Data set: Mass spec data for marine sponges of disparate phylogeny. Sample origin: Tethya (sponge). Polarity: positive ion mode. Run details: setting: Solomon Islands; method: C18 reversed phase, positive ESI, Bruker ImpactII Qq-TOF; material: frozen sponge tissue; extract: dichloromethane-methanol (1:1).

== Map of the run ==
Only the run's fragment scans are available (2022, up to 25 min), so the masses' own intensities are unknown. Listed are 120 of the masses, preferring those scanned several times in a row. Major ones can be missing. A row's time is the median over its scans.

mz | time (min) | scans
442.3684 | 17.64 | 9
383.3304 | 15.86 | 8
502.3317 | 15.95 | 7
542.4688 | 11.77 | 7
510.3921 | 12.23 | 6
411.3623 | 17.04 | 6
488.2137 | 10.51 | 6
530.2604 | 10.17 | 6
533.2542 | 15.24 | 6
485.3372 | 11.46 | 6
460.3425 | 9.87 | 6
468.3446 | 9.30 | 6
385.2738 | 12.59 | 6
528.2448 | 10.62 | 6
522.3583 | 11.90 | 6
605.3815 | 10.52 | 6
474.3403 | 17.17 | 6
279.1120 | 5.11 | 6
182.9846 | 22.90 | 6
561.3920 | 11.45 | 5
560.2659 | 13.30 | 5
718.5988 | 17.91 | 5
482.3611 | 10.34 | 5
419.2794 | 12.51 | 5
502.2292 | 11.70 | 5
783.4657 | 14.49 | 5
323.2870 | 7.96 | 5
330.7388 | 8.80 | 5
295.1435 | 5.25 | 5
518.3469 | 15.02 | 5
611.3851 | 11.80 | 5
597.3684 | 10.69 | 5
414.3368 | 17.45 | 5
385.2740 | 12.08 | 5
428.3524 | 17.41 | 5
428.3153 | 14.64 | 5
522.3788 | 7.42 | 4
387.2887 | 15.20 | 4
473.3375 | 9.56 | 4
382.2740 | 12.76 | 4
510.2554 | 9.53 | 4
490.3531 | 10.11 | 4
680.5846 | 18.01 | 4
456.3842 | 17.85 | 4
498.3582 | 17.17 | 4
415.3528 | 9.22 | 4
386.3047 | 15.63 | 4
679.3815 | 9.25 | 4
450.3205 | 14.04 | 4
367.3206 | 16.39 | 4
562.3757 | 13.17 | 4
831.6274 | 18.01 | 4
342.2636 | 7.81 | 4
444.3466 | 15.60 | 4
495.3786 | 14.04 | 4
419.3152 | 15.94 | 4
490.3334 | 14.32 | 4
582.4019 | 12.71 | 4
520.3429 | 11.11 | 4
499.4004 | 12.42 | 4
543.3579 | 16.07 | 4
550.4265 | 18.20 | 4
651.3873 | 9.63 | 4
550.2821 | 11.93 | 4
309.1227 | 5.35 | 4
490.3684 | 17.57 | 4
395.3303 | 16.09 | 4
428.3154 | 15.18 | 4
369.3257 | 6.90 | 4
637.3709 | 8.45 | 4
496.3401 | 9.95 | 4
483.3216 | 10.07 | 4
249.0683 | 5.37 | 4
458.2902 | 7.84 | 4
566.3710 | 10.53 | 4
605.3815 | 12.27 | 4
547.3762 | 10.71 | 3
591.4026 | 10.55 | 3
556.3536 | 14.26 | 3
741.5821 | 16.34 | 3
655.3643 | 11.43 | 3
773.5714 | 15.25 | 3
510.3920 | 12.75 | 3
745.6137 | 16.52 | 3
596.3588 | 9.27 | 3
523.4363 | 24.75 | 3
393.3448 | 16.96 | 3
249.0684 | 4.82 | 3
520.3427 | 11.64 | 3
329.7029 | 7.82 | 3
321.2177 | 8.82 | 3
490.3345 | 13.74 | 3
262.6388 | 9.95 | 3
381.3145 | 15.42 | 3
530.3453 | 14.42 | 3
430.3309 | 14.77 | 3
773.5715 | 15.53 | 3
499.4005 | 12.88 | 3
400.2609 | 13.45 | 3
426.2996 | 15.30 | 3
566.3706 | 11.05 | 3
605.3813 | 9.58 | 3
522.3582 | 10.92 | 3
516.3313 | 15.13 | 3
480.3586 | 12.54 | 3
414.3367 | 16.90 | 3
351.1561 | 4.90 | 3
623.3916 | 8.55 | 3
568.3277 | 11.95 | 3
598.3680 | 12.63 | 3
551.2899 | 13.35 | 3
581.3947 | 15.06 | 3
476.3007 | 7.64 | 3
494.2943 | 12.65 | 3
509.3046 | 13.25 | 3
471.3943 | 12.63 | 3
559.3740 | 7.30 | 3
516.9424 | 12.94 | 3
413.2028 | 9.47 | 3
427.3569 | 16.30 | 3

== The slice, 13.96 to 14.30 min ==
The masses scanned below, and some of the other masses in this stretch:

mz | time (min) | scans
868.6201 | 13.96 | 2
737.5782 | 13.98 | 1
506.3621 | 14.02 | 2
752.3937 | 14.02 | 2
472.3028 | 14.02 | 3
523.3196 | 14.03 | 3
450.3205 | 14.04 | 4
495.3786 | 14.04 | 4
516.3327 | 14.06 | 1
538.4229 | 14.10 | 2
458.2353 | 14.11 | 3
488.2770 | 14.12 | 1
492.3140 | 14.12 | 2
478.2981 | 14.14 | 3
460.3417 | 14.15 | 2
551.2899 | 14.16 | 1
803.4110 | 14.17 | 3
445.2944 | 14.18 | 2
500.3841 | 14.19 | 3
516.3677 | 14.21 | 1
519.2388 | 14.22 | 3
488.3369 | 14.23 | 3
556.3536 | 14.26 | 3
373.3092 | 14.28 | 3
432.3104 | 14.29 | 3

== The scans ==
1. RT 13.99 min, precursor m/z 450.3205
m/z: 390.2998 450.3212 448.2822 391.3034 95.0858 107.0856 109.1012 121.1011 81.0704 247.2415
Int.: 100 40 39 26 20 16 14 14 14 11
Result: Ion formula C26H44NO5+; adduct and structure open. Confidence 0.99.
Assigned peaks:
- m/z 81.0704 C6H9+
- m/z 95.0858 C7H11+
- m/z 107.0856 C8H11+
- m/z 109.1012 C8H13+
- m/z 247.2415 C18H31+
- m/z 390.2998 C24H40NO3+
- m/z 450.3212 C26H44NO5+ precursor

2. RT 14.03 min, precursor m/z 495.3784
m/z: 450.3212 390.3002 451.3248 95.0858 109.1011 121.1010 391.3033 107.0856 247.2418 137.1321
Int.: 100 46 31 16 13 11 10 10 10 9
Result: Ion formula probably C28H51N2O5+. Confidence 0.51.
Assigned peaks:
- m/z 95.0858 C7H11+
- m/z 107.0856 C8H11+
- m/z 109.1011 C8H13+
- m/z 247.2418 C18H31+
- m/z 390.3002 C24H40NO3+
- m/z 450.3212 C26H44NO5+

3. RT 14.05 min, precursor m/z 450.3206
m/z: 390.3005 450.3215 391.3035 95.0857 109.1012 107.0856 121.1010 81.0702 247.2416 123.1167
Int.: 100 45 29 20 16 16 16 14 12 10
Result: Ion formula C26H44NO5+; adduct and structure open. Confidence 0.99.
Assigned peaks:
- m/z 81.0702 C6H9+
- m/z 95.0857 C7H11+
- m/z 107.0856 C8H11+
- m/z 109.1012 C8H13+
- m/z 247.2416 C18H31+
- m/z 390.3005 C24H40NO3+
- m/z 450.3215 C26H44NO5+ precursor

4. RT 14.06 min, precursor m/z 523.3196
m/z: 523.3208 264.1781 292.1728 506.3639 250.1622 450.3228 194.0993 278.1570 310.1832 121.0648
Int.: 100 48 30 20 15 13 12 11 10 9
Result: Not annotated.

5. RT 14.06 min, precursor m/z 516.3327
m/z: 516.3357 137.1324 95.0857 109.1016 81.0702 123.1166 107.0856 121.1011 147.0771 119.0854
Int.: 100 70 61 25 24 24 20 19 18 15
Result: Ion formula probably C30H46NO6+. Confidence 0.57.
Assigned peaks:
- m/z 81.0702 C6H9+
- m/z 95.0857 C7H11+
- m/z 107.0856 C8H11+
- m/z 109.1016 C8H13+
- m/z 119.0854 C9H11+
- m/z 516.3357 C30H46NO6+ precursor

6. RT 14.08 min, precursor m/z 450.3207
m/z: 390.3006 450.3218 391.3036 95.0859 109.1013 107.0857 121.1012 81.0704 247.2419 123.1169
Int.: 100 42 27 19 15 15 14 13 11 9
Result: Ion formula C26H44NO5+; adduct and structure open. Confidence 0.99.
Assigned peaks:
- m/z 81.0704 C6H9+
- m/z 95.0859 C7H11+
- m/z 107.0857 C8H11+
- m/z 109.1013 C8H13+
- m/z 247.2419 C18H31+
- m/z 390.3006 C24H40NO3+
- m/z 450.3218 C26H44NO5+ precursor

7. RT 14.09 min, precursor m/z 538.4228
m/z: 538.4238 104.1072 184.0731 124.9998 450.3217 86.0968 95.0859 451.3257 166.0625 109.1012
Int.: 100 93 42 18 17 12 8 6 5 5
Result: A weak lead: LPC O-20:0, C28H60NO6P, [M+H]+. Confidence 0.66.
Assigned peaks:
- m/z 86.0968 C5H12N+
- m/z 95.0859 C7H11+
- m/z 104.1072 C5H14NO+
- m/z 109.1012 C8H13+
- m/z 124.9998 C2H6O4P+
- m/z 166.0625 C5H13NO3P+
- m/z 184.0731 C5H15NO4P+
- m/z 538.4238 C28H61NO6P+ precursor

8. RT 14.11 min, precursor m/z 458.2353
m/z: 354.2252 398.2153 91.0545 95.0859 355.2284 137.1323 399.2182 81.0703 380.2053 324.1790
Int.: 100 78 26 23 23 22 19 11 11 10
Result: Ion formula probably C26H36NO4S+. Confidence 0.56.
Assigned peaks:
- m/z 81.0703 C6H9+
- m/z 91.0545 C7H7+
- m/z 95.0859 C7H11+
- m/z 324.1790 C21H26NS+
- m/z 354.2252 C23H32NS+
- m/z 380.2053 C24H30NOS+
- m/z 398.2153 C24H32NO2S+

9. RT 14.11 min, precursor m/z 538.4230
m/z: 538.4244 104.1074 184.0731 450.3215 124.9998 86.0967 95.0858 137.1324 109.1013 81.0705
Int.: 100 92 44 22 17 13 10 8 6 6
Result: A weak lead: LPC O-20:0, C28H60NO6P, [M+H]+. Confidence 0.65.
Assigned peaks:
- m/z 81.0705 C6H9+
- m/z 86.0967 C5H12N+
- m/z 95.0858 C7H11+
- m/z 104.1074 C5H14NO+
- m/z 109.1013 C8H13+
- m/z 124.9998 C2H6O4P+
- m/z 184.0731 C5H15NO4P+
- m/z 538.4244 C28H61NO6P+ precursor

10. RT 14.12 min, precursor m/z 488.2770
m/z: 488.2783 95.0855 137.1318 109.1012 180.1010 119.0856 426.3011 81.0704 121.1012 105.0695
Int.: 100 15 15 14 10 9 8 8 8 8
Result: Ion formula C26H43KNO5+; adduct and structure open. Another ion of the same compound would help confirm this. Confidence 0.94.
Assigned peaks:
- m/z 81.0704 C6H9+
- m/z 95.0855 C7H11+
- m/z 105.0695 C8H9+
- m/z 109.1012 C8H13+
- m/z 119.0856 C9H11+
- m/z 180.1010 C10H14NO2+
- m/z 488.2783 C26H43KNO5+ precursor

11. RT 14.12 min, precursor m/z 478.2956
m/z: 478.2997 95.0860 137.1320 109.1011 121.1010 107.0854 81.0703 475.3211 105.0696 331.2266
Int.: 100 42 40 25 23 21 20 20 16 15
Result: Fragments with one fitting formula: 109.1011 C8H13+, 107.0854 C8H11+, 105.0696 C8H9+, 95.0860 C7H11+, 81.0703 C6H9+. Tentative formulas, best first: C30H40NO4+, score 0.38.

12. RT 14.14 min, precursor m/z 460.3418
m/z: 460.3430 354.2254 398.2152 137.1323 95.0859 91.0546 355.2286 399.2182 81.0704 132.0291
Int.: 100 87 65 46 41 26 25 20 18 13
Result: Ion formula C28H46NO4+; adduct and structure open. A better scan would help confirm this.

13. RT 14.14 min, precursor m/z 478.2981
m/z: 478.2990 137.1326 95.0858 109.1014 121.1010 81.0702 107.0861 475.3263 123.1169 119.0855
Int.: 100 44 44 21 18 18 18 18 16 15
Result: Tentative formulas, best first: C27H44NO4S+, score 0.62; C23H44NO9+, score 0.33. If C27H44NO4S+: assigned ions: 119.0855 C9H11+, 109.1014 C8H13+, 107.0861 C8H11+, 95.0858 C7H11+, 81.0702 C6H9+.

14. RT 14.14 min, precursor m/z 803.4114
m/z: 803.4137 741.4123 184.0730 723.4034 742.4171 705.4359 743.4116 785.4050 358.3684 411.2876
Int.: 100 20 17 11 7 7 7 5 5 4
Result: Losses from the precursor: H2O to 785.4050, H3PO4 to 705.4359.

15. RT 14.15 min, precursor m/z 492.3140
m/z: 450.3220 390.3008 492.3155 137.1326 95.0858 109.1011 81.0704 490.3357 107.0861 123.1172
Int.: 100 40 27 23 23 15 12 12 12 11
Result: Fragments with one fitting formula: 109.1011 C8H13+, 107.0861 C8H11+, 95.0858 C7H11+, 81.0704 C6H9+.

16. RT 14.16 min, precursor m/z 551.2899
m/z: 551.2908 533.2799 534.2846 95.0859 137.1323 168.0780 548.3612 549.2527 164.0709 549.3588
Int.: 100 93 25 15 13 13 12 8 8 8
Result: Losses from the precursor: H2O to 533.2799. Tentative formulas, best first: C33H40N2NaO4+, score 0.62; C35H39N2O4+, score 0.34. If right, neutral C33H40N2O4, [M+Na]+. If C33H40N2NaO4+: fragments: 533.2799 C33H38N2NaO3+, 168.0780 C10H11NNa+, 164.0709 C9H10NO2+, 95.0859 C7H11+.

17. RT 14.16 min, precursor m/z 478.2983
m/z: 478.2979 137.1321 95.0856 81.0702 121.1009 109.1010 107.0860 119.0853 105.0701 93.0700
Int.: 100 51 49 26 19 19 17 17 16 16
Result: Fragments with one fitting formula: 119.0853 C9H11+, 109.1010 C8H13+, 107.0860 C8H11+, 105.0701 C8H9+, 95.0856 C7H11+, 93.0700 C7H9+, 81.0702 C6H9+. Tentative formulas, best first: C23H44NO9+, score 0.50; C30H40NO4+, score 0.46.

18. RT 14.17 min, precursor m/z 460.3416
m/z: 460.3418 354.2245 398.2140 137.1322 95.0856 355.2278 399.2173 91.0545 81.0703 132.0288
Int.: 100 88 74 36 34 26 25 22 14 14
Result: Ion formula C28H46NO4+; adduct and structure open. A better scan would help confirm this.

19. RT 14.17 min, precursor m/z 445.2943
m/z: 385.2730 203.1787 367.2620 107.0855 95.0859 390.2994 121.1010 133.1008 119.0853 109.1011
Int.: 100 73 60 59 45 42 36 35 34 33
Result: Ion formula C27H41O5+; adduct and structure open. Confidence 0.98.
Assigned peaks:
- m/z 95.0859 C7H11+
- m/z 107.0855 C8H11+
- m/z 109.1011 C8H13+
- m/z 119.0853 C9H11+
- m/z 203.1787 C15H23+
- m/z 367.2620 C25H35O2+
- m/z 385.2730 C25H37O3+

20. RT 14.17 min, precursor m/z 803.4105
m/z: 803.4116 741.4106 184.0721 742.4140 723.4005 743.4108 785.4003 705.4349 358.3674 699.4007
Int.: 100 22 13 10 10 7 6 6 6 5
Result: Losses from the precursor: H2O to 785.4003, H3PO4 to 705.4349.

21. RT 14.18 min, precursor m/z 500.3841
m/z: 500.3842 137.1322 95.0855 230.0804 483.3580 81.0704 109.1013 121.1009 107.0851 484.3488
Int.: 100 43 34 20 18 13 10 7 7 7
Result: Likely formula C30H49N3O3 ([M+H]+, ion C30H50N3O3+). Confidence 0.83.
Assigned peaks:
- m/z 81.0704 C6H9+
- m/z 95.0855 C7H11+
- m/z 107.0851 C8H11+
- m/z 109.1013 C8H13+
- m/z 230.0804 C13H12NO3+
- m/z 483.3580 C30H47N2O3+
- m/z 484.3488 C29H46N3O3+
- m/z 500.3842 C30H50N3O3+ precursor

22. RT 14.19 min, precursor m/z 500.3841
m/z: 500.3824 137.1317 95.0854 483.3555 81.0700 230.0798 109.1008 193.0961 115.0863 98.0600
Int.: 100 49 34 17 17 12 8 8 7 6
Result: Likely formula C30H49N3O3 ([M+H]+, ion C30H50N3O3+). Confidence 0.84.
Assigned peaks:
- m/z 81.0700 C6H9+
- m/z 95.0854 C7H11+
- m/z 98.0600 C5H8NO+
- m/z 109.1008 C8H13+
- m/z 115.0863 C5H11N2O+
- m/z 193.0961 C10H13N2O2+
- m/z 230.0798 C13H12NO3+
- m/z 483.3555 C30H47N2O3+
- m/z 500.3824 C30H50N3O3+ precursor

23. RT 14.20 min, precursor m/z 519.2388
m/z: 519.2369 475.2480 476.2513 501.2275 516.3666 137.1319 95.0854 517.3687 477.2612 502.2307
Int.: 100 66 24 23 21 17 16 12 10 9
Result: Losses from the precursor: H2O to 501.2275, CO2 to 475.2480. Fragments with one fitting formula: 95.0854 C7H11+.

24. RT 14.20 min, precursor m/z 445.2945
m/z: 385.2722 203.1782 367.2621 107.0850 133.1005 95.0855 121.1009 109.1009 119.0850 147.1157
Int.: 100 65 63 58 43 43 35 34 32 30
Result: Ion formula C27H41O5+; adduct and structure open. Confidence 0.98.
Assigned peaks:
- m/z 95.0855 C7H11+
- m/z 107.0850 C8H11+
- m/z 109.1009 C8H13+
- m/z 119.0850 C9H11+
- m/z 147.1157 C11H15+
- m/z 203.1782 C15H23+
- m/z 367.2621 C25H35O2+
- m/z 385.2722 C25H37O3+

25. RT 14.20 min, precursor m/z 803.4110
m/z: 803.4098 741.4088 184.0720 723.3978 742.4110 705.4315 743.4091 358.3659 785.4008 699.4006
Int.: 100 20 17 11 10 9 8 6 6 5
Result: Losses from the precursor: H2O to 785.4008, H3PO4 to 705.4315.

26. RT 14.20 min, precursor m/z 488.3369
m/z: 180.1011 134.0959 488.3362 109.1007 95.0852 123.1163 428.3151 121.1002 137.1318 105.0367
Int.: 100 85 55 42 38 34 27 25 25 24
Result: Ion formula C29H46NO5+; adduct and structure open. Confidence 0.96.
Assigned peaks:
- m/z 95.0852 C7H11+
- m/z 109.1007 C8H13+
- m/z 134.0959 C9H12N+
- m/z 180.1011 C10H14NO2+
- m/z 428.3151 C27H42NO3+
- m/z 488.3362 C29H46NO5+ precursor

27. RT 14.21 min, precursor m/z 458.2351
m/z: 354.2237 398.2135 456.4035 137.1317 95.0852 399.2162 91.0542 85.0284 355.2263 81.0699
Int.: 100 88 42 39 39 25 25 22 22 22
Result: Ion formula probably C26H36NO4S+. Confidence 0.56.
Assigned peaks:
- m/z 81.0699 C6H9+
- m/z 85.0284 C4H5O2+
- m/z 91.0542 C7H7+
- m/z 95.0852 C7H11+
- m/z 398.2135 C24H32NO2S+

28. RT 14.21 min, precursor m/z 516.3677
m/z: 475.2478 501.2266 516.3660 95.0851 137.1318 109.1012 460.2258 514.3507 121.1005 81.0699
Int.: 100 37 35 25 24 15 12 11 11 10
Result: Fragments with one fitting formula: 109.1012 C8H13+, 95.0851 C7H11+, 81.0699 C6H9+.

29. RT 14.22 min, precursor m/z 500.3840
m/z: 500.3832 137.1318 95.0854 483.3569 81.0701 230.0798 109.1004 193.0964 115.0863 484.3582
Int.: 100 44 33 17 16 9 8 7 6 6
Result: Likely formula C30H49N3O3 ([M+H]+, ion C30H50N3O3+). Confidence 0.84.
Assigned peaks:
- m/z 81.0701 C6H9+
- m/z 95.0854 C7H11+
- m/z 109.1004 C8H13+
- m/z 115.0863 C5H11N2O+
- m/z 193.0964 C10H13N2O2+
- m/z 230.0798 C13H12NO3+
- m/z 483.3569 C30H47N2O3+
- m/z 500.3832 C30H50N3O3+ precursor

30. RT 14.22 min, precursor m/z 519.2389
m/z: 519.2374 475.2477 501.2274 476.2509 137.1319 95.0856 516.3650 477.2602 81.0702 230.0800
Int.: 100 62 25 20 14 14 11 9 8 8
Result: Losses from the precursor: H2O to 501.2274, CO2 to 475.2477. Fragments with one fitting formula: 95.0856 C7H11+, 81.0702 C6H9+.

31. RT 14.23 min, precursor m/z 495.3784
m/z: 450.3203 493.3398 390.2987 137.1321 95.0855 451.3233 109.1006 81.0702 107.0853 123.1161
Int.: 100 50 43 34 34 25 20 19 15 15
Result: Ion formula probably C28H51N2O5+. Confidence 0.51.
Assigned peaks:
- m/z 81.0702 C6H9+
- m/z 95.0855 C7H11+
- m/z 107.0853 C8H11+
- m/z 109.1006 C8H13+
- m/z 390.2987 C24H40NO3+
- m/z 450.3203 C26H44NO5+

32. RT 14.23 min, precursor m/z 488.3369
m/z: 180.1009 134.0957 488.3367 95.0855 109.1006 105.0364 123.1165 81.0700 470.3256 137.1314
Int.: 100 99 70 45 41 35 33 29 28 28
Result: Ion formula C29H46NO5+; adduct and structure open. Confidence 0.96.
Assigned peaks:
- m/z 81.0700 C6H9+
- m/z 95.0855 C7H11+
- m/z 109.1006 C8H13+
- m/z 134.0957 C9H12N+
- m/z 180.1009 C10H14NO2+
- m/z 470.3256 C29H44NO4+
- m/z 488.3367 C29H46NO5+ precursor

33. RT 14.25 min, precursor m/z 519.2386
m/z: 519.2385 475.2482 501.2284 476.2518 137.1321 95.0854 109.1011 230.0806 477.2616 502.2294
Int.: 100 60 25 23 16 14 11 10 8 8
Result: Losses from the precursor: H2O to 501.2284, CO2 to 475.2482. Fragments with one fitting formula: 109.1011 C8H13+, 95.0854 C7H11+.

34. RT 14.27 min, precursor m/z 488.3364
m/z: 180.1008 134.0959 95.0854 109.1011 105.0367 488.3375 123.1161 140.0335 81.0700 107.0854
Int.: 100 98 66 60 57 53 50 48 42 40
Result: Ion formula C29H46NO5+; adduct and structure open. Confidence 0.96.
Assigned peaks:
- m/z 81.0700 C6H9+
- m/z 95.0854 C7H11+
- m/z 107.0854 C8H11+
- m/z 109.1011 C8H13+
- m/z 134.0959 C9H12N+
- m/z 140.0335 C6H6NO3+
- m/z 180.1008 C10H14NO2+
- m/z 488.3375 C29H46NO5+ precursor

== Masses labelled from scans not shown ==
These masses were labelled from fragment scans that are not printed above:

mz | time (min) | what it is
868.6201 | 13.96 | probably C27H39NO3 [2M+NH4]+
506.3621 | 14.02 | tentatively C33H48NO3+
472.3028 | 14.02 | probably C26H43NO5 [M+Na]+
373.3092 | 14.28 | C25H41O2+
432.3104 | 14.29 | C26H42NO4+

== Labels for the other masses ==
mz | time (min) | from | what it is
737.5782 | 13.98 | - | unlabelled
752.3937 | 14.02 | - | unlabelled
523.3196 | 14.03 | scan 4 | unlabelled
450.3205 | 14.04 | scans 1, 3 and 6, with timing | probably [M+H]+ of the molecule that gives 472.3028 (C26H43NO5)
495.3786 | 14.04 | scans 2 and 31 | tentatively C28H51N2O5+
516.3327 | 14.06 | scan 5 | tentatively C30H46NO6+
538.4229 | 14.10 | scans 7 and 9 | tentatively LPC O-20:0, C28H60NO6P [M+H]+
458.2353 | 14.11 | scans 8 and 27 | tentatively C26H36NO4S+
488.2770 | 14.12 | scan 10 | probably C26H43KNO5+
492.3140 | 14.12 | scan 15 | unlabelled
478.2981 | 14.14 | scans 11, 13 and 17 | unlabelled
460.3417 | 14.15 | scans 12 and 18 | probably C28H46NO4+
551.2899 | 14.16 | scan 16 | unlabelled
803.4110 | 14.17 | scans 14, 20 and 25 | unlabelled
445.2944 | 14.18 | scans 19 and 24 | C27H41O5+
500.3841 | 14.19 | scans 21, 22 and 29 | probably C30H49N3O3 [M+H]+
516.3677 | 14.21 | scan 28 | unlabelled
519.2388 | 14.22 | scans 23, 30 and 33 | unlabelled
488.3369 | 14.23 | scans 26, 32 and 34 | C29H46NO5+
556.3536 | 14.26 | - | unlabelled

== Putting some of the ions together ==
- At 14.02 min, 2 masses probably come from one molecule, C26H43NO5: 472.3028 [M+Na]+ and 450.3205 [M+H]+.